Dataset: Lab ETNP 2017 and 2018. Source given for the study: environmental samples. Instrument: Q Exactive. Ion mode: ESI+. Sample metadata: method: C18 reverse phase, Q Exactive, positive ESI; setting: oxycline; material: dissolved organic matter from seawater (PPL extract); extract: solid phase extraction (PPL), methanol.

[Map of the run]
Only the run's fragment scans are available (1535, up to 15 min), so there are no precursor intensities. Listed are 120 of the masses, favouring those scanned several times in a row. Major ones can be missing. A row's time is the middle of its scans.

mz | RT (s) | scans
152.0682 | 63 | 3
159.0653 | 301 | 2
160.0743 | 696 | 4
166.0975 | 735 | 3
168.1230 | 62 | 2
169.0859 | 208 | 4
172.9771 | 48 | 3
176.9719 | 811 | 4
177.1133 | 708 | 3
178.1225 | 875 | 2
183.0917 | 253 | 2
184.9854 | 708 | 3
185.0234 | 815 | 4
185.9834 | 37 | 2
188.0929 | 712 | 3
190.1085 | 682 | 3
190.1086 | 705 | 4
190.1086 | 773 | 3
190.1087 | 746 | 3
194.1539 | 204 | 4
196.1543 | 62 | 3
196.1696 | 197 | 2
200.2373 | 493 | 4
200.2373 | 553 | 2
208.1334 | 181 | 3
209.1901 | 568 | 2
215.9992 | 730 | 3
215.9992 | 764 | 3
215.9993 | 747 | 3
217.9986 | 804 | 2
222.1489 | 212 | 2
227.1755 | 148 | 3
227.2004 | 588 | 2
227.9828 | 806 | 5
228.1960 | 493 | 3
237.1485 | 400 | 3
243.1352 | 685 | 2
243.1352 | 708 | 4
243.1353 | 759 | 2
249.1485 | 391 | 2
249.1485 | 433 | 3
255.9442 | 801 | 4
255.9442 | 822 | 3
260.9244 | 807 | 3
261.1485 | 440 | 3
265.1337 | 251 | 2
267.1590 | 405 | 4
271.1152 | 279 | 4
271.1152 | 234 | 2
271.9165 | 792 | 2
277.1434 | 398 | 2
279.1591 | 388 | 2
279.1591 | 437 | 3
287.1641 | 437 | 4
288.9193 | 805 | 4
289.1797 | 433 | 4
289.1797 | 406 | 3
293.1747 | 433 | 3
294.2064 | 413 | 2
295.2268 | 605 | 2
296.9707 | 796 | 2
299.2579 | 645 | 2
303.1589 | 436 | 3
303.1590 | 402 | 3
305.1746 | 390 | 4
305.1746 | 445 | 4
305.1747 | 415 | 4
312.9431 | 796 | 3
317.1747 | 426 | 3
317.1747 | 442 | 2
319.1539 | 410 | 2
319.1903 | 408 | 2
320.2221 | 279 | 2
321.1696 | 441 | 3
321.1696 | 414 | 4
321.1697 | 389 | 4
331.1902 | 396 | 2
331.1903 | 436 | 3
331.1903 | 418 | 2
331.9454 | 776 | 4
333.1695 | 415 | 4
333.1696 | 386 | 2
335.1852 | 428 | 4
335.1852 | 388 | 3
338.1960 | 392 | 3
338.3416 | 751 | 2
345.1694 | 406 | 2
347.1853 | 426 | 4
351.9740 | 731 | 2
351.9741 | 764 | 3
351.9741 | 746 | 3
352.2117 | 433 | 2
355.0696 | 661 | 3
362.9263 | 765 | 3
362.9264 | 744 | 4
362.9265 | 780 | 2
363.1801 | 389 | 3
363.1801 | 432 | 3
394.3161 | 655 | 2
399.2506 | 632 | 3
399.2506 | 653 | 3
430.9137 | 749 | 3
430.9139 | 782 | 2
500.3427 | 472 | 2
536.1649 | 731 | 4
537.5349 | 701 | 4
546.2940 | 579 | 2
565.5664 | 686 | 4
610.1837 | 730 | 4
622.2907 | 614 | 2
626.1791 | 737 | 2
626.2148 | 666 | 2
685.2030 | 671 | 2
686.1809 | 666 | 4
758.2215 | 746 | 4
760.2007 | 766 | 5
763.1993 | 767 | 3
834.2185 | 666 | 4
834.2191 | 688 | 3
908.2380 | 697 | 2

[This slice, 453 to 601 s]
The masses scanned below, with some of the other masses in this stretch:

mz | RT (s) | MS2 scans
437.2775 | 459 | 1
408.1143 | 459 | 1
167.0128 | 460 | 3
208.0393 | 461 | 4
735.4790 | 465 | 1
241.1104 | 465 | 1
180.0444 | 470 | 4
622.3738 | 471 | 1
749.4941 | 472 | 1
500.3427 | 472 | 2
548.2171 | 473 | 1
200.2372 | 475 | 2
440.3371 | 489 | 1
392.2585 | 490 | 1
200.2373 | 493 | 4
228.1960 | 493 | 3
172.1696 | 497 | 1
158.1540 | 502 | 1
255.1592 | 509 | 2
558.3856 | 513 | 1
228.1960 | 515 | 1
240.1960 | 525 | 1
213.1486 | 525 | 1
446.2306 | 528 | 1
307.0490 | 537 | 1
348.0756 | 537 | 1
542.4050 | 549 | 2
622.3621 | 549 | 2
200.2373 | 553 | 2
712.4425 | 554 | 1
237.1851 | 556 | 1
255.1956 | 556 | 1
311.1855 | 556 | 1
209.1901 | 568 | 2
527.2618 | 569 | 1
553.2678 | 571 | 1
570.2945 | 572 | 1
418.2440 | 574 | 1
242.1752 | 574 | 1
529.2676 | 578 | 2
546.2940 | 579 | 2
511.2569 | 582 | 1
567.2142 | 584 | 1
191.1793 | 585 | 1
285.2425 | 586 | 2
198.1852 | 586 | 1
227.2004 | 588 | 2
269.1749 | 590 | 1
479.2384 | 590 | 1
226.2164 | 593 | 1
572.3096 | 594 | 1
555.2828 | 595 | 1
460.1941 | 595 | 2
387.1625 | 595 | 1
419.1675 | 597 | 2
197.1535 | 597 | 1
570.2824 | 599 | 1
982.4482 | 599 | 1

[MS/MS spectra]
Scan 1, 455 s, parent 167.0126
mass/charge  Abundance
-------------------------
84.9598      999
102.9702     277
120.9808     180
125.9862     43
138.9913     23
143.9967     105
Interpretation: Reads as inorganic or metal-containing ion. Confidence 0.80.

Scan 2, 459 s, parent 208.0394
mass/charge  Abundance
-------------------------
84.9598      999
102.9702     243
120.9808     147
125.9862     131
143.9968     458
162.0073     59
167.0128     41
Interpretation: Likely calcium adduct ion: CaC7H10N3O2+. Confidence 0.80.

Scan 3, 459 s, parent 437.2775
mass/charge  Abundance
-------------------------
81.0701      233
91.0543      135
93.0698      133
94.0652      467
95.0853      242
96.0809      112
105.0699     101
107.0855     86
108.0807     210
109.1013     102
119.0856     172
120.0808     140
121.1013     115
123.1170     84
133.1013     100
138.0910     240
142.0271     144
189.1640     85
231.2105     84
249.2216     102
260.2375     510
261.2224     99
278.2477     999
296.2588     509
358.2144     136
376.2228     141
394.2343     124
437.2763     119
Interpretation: Losses from the precursor: C2H8NO4P to 296.2588. Fragments with one fitting formula: 133.1013 C10H13+, 123.1170 C9H15+, 121.1013 C9H13+, 120.0808 C8H10N+, 119.0856 C9H11+, 109.1013 C8H13+, 108.0807 C7H10N+, 107.0855 C8H11+, 105.0699 C8H9+, 96.0809 C6H10N+, 95.0853 C7H11+, 94.0652 C6H8N+, 93.0698 C7H9+, 91.0543 C7H7+, 81.0701 C6H9+. Formula candidates: C22H37N4O5+, score 0.11. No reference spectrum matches.

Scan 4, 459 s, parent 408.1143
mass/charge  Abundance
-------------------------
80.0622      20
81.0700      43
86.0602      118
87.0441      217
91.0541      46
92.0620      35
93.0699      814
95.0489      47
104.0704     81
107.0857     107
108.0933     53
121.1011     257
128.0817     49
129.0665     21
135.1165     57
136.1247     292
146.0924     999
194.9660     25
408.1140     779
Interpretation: Fragments with one fitting formula: 146.0924 C5H12N3O2+, 135.1165 C10H15+, 121.1011 C9H13+, 107.0857 C8H11+, 104.0704 C4H10NO2+, 93.0699 C7H9+, 87.0441 C4H7O2+, 86.0602 C4H8NO+. Formula candidates: C16H18N5O8+, score 0.21. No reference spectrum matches.

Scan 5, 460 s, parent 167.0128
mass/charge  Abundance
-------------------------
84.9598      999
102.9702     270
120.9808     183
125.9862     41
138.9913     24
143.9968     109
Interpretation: Reads as inorganic or metal-containing ion. Confidence 0.80.

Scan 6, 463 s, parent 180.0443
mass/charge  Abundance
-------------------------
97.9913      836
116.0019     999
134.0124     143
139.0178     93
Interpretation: Likely calcium adduct ion: CaC6H10N3O+. Confidence 0.90.

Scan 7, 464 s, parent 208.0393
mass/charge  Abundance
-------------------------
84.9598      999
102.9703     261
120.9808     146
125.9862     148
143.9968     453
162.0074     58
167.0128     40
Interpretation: Likely calcium adduct ion: CaC7H10N3O2+. Confidence 0.80.

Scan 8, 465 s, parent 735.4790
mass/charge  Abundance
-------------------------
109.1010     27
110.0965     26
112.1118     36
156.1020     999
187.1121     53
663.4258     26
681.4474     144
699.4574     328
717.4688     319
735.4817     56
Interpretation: Ion formula probably C40H67N2O10+. Confidence 0.85.
Peak formulas, by exact mass:
  735.4817: precursor
  717.4688: C40H65N2O9+ loss of H2O
  699.4574: C40H63N2O8+ loss of 2 H2O
  681.4474: C40H61N2O7+ loss of 3 H2O
  187.1121: C13H15O+
  156.1020: C8H14NO2+

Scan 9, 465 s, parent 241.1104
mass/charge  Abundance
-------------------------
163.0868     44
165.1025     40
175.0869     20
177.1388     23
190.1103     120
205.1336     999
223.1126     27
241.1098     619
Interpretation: Likely formula C12H17ClN2O ([M+H]+, ion C12H18ClN2O+). Confidence 0.85.
Peak formulas, by exact mass:
  241.1098: precursor
  205.1336: C12H17N2O+ loss of HCl
  163.0868: C9H11N2O+ loss of C3H7Cl

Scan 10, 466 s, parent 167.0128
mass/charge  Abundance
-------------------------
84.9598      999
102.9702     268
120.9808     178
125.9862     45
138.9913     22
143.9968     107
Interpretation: Reads as inorganic or metal-containing ion. Confidence 0.80.

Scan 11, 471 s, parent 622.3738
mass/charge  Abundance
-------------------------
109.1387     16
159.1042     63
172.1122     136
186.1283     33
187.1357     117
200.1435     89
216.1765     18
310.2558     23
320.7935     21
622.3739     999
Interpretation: Ion formula probably C37H52NO7+. Confidence 0.66.
Candidates for C37H53NO8 [M+H-H2O]+, with the chance of each:
  Moxidectin, CON=C1CC2(CC3CC(CC=C(C)CC(C)C=CC=C4COC5C(O)C(C)=CC(C(=O)O3)C45O)O2)OC(C(C)=CC(C)C)C1C 19%
  something else 81%
Peak formulas, by exact mass:
  622.3739: precursor
  200.1435: C14H18N+
  187.1357: C13H17N+•
  186.1283: C13H16N+
  172.1122: C12H14N+
  159.1042: C11H13N+•

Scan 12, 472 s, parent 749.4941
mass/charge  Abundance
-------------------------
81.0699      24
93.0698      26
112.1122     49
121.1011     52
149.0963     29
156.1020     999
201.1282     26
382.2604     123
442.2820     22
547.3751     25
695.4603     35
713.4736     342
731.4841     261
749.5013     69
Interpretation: Losses from the precursor: H2O to 731.4841, 2 H2O to 713.4736. Formula candidates: C41H69N2O10+, score 0.62. If right, neutral C41H68N2O10, [M+H]+. Assuming C41H69N2O10+: fragment formulas: 731.4841 C41H67N2O9+, 713.4736 C41H65N2O8+, 382.2604 C21H36NO5+, 156.1020 C8H14NO2+, 121.1011 C9H13+, 112.1122 C7H14N+. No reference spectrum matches.

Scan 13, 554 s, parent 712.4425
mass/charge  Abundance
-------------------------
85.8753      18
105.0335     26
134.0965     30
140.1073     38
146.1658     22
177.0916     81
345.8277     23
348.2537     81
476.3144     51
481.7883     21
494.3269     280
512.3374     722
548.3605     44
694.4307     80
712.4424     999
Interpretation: Losses from the precursor: H2O to 694.4307. Formula candidates: C41H62NO9+, score 0.76. If right, neutral C41H61NO9, [M+H]+. Assuming C41H62NO9+: peaks explained: 694.4307 C41H60NO8+, 548.3605 C31H50NO7+, 512.3374 C31H46NO5+, 494.3269 C31H44NO4+, 476.3144 C31H42NO3+, 348.2537 C21H34NO3+, 177.0916 C11H13O2+, 140.1073 C8H14NO+, 134.0965 C9H12N+. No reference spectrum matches.

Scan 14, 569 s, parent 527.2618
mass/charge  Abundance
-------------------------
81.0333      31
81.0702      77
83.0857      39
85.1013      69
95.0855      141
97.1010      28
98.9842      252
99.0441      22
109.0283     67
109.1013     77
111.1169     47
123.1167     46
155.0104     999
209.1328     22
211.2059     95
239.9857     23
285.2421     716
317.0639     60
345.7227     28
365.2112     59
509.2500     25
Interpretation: Likely the lipid LPI 14:0 (C23H45O12P, [M+H-H2O]+). Confidence 0.76.
Peak formulas, by exact mass:
  317.0639: C9H18O10P+
  285.2421: C17H33O3+
  211.2059: C14H27O+
  155.0104: C3H8O5P+
  123.1167: C9H15+
  111.1169: C8H15+
  109.1013: C8H13+
  109.0283: C6H5O2+
  98.9842: H4O4P+
  95.0855: C7H11+
  85.1013: C6H13+
  81.0702: C6H9+

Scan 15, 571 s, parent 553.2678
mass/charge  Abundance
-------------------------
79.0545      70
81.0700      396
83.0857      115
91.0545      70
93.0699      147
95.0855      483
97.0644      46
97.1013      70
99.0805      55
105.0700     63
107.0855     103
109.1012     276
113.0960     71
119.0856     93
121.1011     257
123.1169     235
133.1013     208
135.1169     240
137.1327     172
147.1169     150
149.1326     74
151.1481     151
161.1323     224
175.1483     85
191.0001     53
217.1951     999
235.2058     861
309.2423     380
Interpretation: Tentatively the lipid SQMG 16:2 (C25H44O11S, [M+H]+). Confidence 0.51.
Peak formulas, by exact mass:
  309.2423: C19H33O3+
  235.2058: C16H27O+
  217.1951: C16H25+
  191.0001: C6H7O5S+
  175.1483: C13H19+
  161.1323: C12H17+
  151.1481: C11H19+
  149.1326: C11H17+
  147.1169: C11H15+
  137.1327: C10H17+
  135.1169: C10H15+
  133.1013: C10H13+
  123.1169: C9H15+
  121.1011: C9H13+
  119.0856: C9H11+
  113.0960: C7H13O+
  109.1012: C8H13+
  107.0855: C8H11+
  105.0700: C8H9+
  99.0805: C6H11O+
  97.1013: C7H13+
  97.0644: C6H9O+
  95.0855: C7H11+
  93.0699: C7H9+
  91.0545: C7H7+
  83.0857: C6H11+
  81.0700: C6H9+
  79.0545: C6H7+

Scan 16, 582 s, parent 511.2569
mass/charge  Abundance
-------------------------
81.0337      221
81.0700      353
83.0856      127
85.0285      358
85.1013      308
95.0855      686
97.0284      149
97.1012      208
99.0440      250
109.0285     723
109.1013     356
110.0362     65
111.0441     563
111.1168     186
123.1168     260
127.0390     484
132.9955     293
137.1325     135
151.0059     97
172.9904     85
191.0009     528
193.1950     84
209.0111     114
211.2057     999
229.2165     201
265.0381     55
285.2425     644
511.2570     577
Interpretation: Tentatively the lipid SQMG 14:0 (C23H44O11S, [M+H-H2O]+). Confidence 0.50.
Peak formulas, by exact mass:
  511.2570: precursor
  285.2425: C17H33O3+
  265.0381: C9H13O7S+
  229.2165: C14H29O2+
  211.2057: C14H27O+
  209.0111: C6H9O6S+
  193.1950: C14H25+
  191.0009: C6H7O5S+
  172.9904: C6H5O4S+
  151.0059: C4H7O4S+
  137.1325: C10H17+
  132.9955: C4H5O3S+
  127.0390: C6H7O3+
  123.1168: C9H15+
  111.1168: C8H15+
  111.0441: C6H7O2+
  109.1013: C8H13+
  109.0285: C6H5O2+
  99.0440: C5H7O2+
  97.1012: C7H13+
  97.0284: C5H5O2+
  95.0855: C7H11+
  85.1013: C6H13+
  85.0285: C4H5O2+
  83.0856: C6H11+
  81.0700: C6H9+
  81.0337: C5H5O+

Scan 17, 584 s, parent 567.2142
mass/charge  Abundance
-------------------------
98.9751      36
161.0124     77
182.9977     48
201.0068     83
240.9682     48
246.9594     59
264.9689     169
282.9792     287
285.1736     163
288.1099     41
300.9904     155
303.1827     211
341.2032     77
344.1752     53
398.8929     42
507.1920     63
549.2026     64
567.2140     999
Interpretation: Losses from the precursor: H2O to 549.2026, C2H4O2 to 507.1920. No formula scored well. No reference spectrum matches.

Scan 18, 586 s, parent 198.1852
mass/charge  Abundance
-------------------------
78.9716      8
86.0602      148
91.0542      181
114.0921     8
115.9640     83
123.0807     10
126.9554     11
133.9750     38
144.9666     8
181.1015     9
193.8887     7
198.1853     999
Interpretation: Tentatively N-Octyl-2-pyrrolidone, CCCCCCCCN1CCCC1=O (C12H23NO, [M+H]+). A better scan would help confirm this. Confidence 0.64.
Candidates for C12H23NO [M+H]+, with the chance of each:
  N-Octyl-2-pyrrolidone, CCCCCCCCN1CCCC1=O 64%
  N-octylbut-2-enamide, CC=CC(=O)NCCCCCCCC 3%
  something else 33%
Peak formulas, by exact mass:
  198.1853: precursor
  114.0921: C6H12NO+ loss of C6H12
  91.0542: C7H7+
  86.0602: C4H8NO+

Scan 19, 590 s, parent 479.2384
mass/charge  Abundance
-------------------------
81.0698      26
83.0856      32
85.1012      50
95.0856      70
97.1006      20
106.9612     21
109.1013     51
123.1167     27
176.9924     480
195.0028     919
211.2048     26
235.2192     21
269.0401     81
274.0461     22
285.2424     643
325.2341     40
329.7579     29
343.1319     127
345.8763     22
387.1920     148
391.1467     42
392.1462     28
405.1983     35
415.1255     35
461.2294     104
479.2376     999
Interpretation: Tentatively the lipid LPG 14:0 (C20H41O9P, [M+Na]+). Confidence 0.57.
Peak formulas, by exact mass:
  479.2376: precursor
  461.2294: C20H39NaO8P+ loss of H2O
  325.2341: C17H34NaO4+
  285.2424: C17H33O3+
  269.0401: C6H15NaO8P+
  195.0028: C3H9NaO6P+
  176.9924: C3H7NaO5P+
  109.1013: C8H13+
  95.0856: C7H11+
  85.1012: C6H13+

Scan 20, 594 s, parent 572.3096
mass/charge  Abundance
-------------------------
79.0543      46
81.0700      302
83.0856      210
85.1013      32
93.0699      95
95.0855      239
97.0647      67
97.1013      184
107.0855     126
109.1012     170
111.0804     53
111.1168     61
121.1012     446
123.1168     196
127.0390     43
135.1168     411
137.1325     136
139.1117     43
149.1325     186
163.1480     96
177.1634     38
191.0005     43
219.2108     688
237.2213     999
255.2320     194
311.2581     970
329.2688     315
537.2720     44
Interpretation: Likely the lipid SQMG 16:1 (C25H46O11S, [M+NH4]+). Confidence 0.79.
Peak formulas, by exact mass:
  537.2720: C25H45O10S+ loss of H2O + NH3
  329.2688: C19H37O4+
  311.2581: C19H35O3+
  255.2320: C16H31O2+
  237.2213: C16H29O+
  219.2108: C16H27+
  191.0005: C6H7O5S+
  163.1480: C12H19+
  149.1325: C11H17+
  139.1117: C9H15O+
  137.1325: C10H17+
  135.1168: C10H15+
  127.0390: C6H7O3+
  123.1168: C9H15+
  121.1012: C9H13+
  111.1168: C8H15+
  111.0804: C7H11O+
  109.1012: C8H13+
  107.0855: C8H11+
  97.1013: C7H13+
  97.0647: C6H9O+
  95.0855: C7H11+
  93.0699: C7H9+
  83.0856: C6H11+
  81.0700: C6H9+
  79.0543: C6H7+

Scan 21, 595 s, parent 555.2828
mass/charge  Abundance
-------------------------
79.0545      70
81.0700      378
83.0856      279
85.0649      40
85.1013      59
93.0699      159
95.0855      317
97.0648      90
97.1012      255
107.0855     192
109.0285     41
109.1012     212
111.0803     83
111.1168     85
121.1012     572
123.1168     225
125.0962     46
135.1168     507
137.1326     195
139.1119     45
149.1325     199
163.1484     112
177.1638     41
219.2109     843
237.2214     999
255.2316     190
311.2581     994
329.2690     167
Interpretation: Comes out with scan 20, and together they fit one molecule, C25H46O11S, as [M+NH4]+ there and [M+H]+ here. That would make the ion C25H47O11S+.
Peak formulas, by exact mass:
  329.2690: C19H37O4+
  311.2581: C19H35O3+
  255.2316: C16H31O2+
  237.2214: C16H29O+
  219.2109: C16H27+
  177.1638: C13H21+
  163.1484: C12H19+
  149.1325: C11H17+
  139.1119: C9H15O+
  137.1326: C10H17+
  135.1168: C10H15+
  125.0962: C8H13O+
  123.1168: C9H15+
  121.1012: C9H13+
  111.1168: C8H15+
  111.0803: C7H11O+
  109.1012: C8H13+
  109.0285: C6H5O2+
  107.0855: C8H11+
  97.1012: C7H13+
  97.0648: C6H9O+
  95.0855: C7H11+
  93.0699: C7H9+
  85.1013: C6H13+
  85.0649: C5H9O+
  83.0856: C6H11+
  81.0700: C6H9+
  79.0545: C6H7+

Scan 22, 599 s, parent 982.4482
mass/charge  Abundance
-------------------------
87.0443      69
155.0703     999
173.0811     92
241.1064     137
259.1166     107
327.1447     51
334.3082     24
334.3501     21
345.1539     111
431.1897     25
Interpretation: Likely formula C44H68O23 ([M+NH4]+, ion C44H72NO23+). Confidence 0.87.
Candidates for C44H68O23 [M+NH4]+, with the chance of each:
  CC(O)CC(=O)OC(C)CC(=O)OC(C)CC(=O)OC(C)CC(=O)OC(C)CC(=O)OC(C)CC(=O)OC(C)CC(=O)OC(C)CC(=O)OC(C)CC(=O)OC(C)CC(=O)OC(C)CC(=O)O (in silico) 20%
  something else 80%
Peak formulas, by exact mass:
  345.1539: C16H25O8+
  327.1447: C16H23O7+
  259.1166: C12H19O6+
  241.1064: C12H17O5+
  173.0811: C8H13O4+
  155.0703: C8H11O3+
  87.0443: C4H7O2+

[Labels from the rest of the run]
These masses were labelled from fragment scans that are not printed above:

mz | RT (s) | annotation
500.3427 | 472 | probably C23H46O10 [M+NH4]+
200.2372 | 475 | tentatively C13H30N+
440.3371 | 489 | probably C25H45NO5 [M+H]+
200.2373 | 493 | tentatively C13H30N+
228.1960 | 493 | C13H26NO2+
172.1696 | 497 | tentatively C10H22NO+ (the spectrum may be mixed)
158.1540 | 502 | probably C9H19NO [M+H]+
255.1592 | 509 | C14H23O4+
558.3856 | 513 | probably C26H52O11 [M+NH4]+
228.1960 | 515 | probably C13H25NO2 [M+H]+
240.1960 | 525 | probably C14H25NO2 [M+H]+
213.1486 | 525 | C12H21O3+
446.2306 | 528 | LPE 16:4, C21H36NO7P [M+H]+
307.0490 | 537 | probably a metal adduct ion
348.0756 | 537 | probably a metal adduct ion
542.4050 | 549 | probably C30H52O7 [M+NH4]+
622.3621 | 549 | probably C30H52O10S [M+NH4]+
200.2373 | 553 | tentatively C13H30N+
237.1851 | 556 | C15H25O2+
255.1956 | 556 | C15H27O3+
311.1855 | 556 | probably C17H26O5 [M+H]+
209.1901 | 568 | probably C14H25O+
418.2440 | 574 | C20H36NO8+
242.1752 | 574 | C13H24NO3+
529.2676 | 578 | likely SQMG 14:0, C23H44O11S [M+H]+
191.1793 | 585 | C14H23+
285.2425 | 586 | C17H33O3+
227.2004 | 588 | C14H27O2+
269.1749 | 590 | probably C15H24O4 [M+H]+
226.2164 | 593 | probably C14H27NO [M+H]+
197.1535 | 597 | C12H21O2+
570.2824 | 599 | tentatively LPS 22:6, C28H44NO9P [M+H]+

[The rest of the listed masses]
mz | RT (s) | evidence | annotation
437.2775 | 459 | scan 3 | unknown
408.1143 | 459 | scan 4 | unknown
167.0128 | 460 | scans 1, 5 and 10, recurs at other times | probably an inorganic or metal-containing ion (perhaps background, or a peak's tail)
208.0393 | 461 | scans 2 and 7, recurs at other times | probably a calcium adduct ion (perhaps background, or a peak's tail)
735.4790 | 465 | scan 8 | tentatively C40H67N2O10+
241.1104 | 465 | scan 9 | probably C12H17ClN2O [M+H]+
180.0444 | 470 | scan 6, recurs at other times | probably a calcium adduct ion (perhaps background, or a peak's tail)
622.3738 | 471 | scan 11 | tentatively C37H52NO7+
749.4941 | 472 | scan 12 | unknown
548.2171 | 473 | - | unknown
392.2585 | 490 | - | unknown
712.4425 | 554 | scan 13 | unknown
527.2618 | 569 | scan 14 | likely LPI 14:0, C23H45O12P [M+H-H2O]+
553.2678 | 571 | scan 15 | tentatively SQMG 16:2, C25H44O11S [M+H]+
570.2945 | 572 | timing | probably [M+NH4]+ of the molecule that gives 553.2678 (tentatively SQMG 16:2)
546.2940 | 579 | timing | probably [M+NH4]+ of the molecule that gives 529.2676 (likely SQMG 14:0)
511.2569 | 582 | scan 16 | tentatively SQMG 14:0, C23H44O11S [M+H-H2O]+
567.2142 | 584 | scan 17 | unknown
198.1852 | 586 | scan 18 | tentatively N-Octyl-2-pyrrolidone, C12H23NO [M+H]+, usually a lab contaminant
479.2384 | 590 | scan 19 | tentatively LPG 14:0, C20H41O9P [M+Na]+
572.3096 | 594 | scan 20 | likely SQMG 16:1, C25H46O11S [M+NH4]+
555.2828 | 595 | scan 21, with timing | probably [M+H]+ of the molecule that gives 572.3096 (likely SQMG 16:1)
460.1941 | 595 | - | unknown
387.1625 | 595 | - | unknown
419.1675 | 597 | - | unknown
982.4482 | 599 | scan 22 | probably C44H68O23 [M+NH4]+

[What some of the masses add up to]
- At 571 s, 2 masses probably come from one molecule, tentatively SQMG 16:2 (C25H44O11S): 553.2678 [M+H]+ and 570.2945 [M+NH4]+.
- At 578 s, 2 masses probably come from one molecule, likely SQMG 14:0 (C23H44O11S): 529.2676 [M+H]+ and 546.2940 [M+NH4]+.
- At 594 s, 2 masses probably come from one molecule, likely SQMG 16:1 (C25H46O11S): 572.3096 [M+NH4]+ and 555.2828 [M+H]+.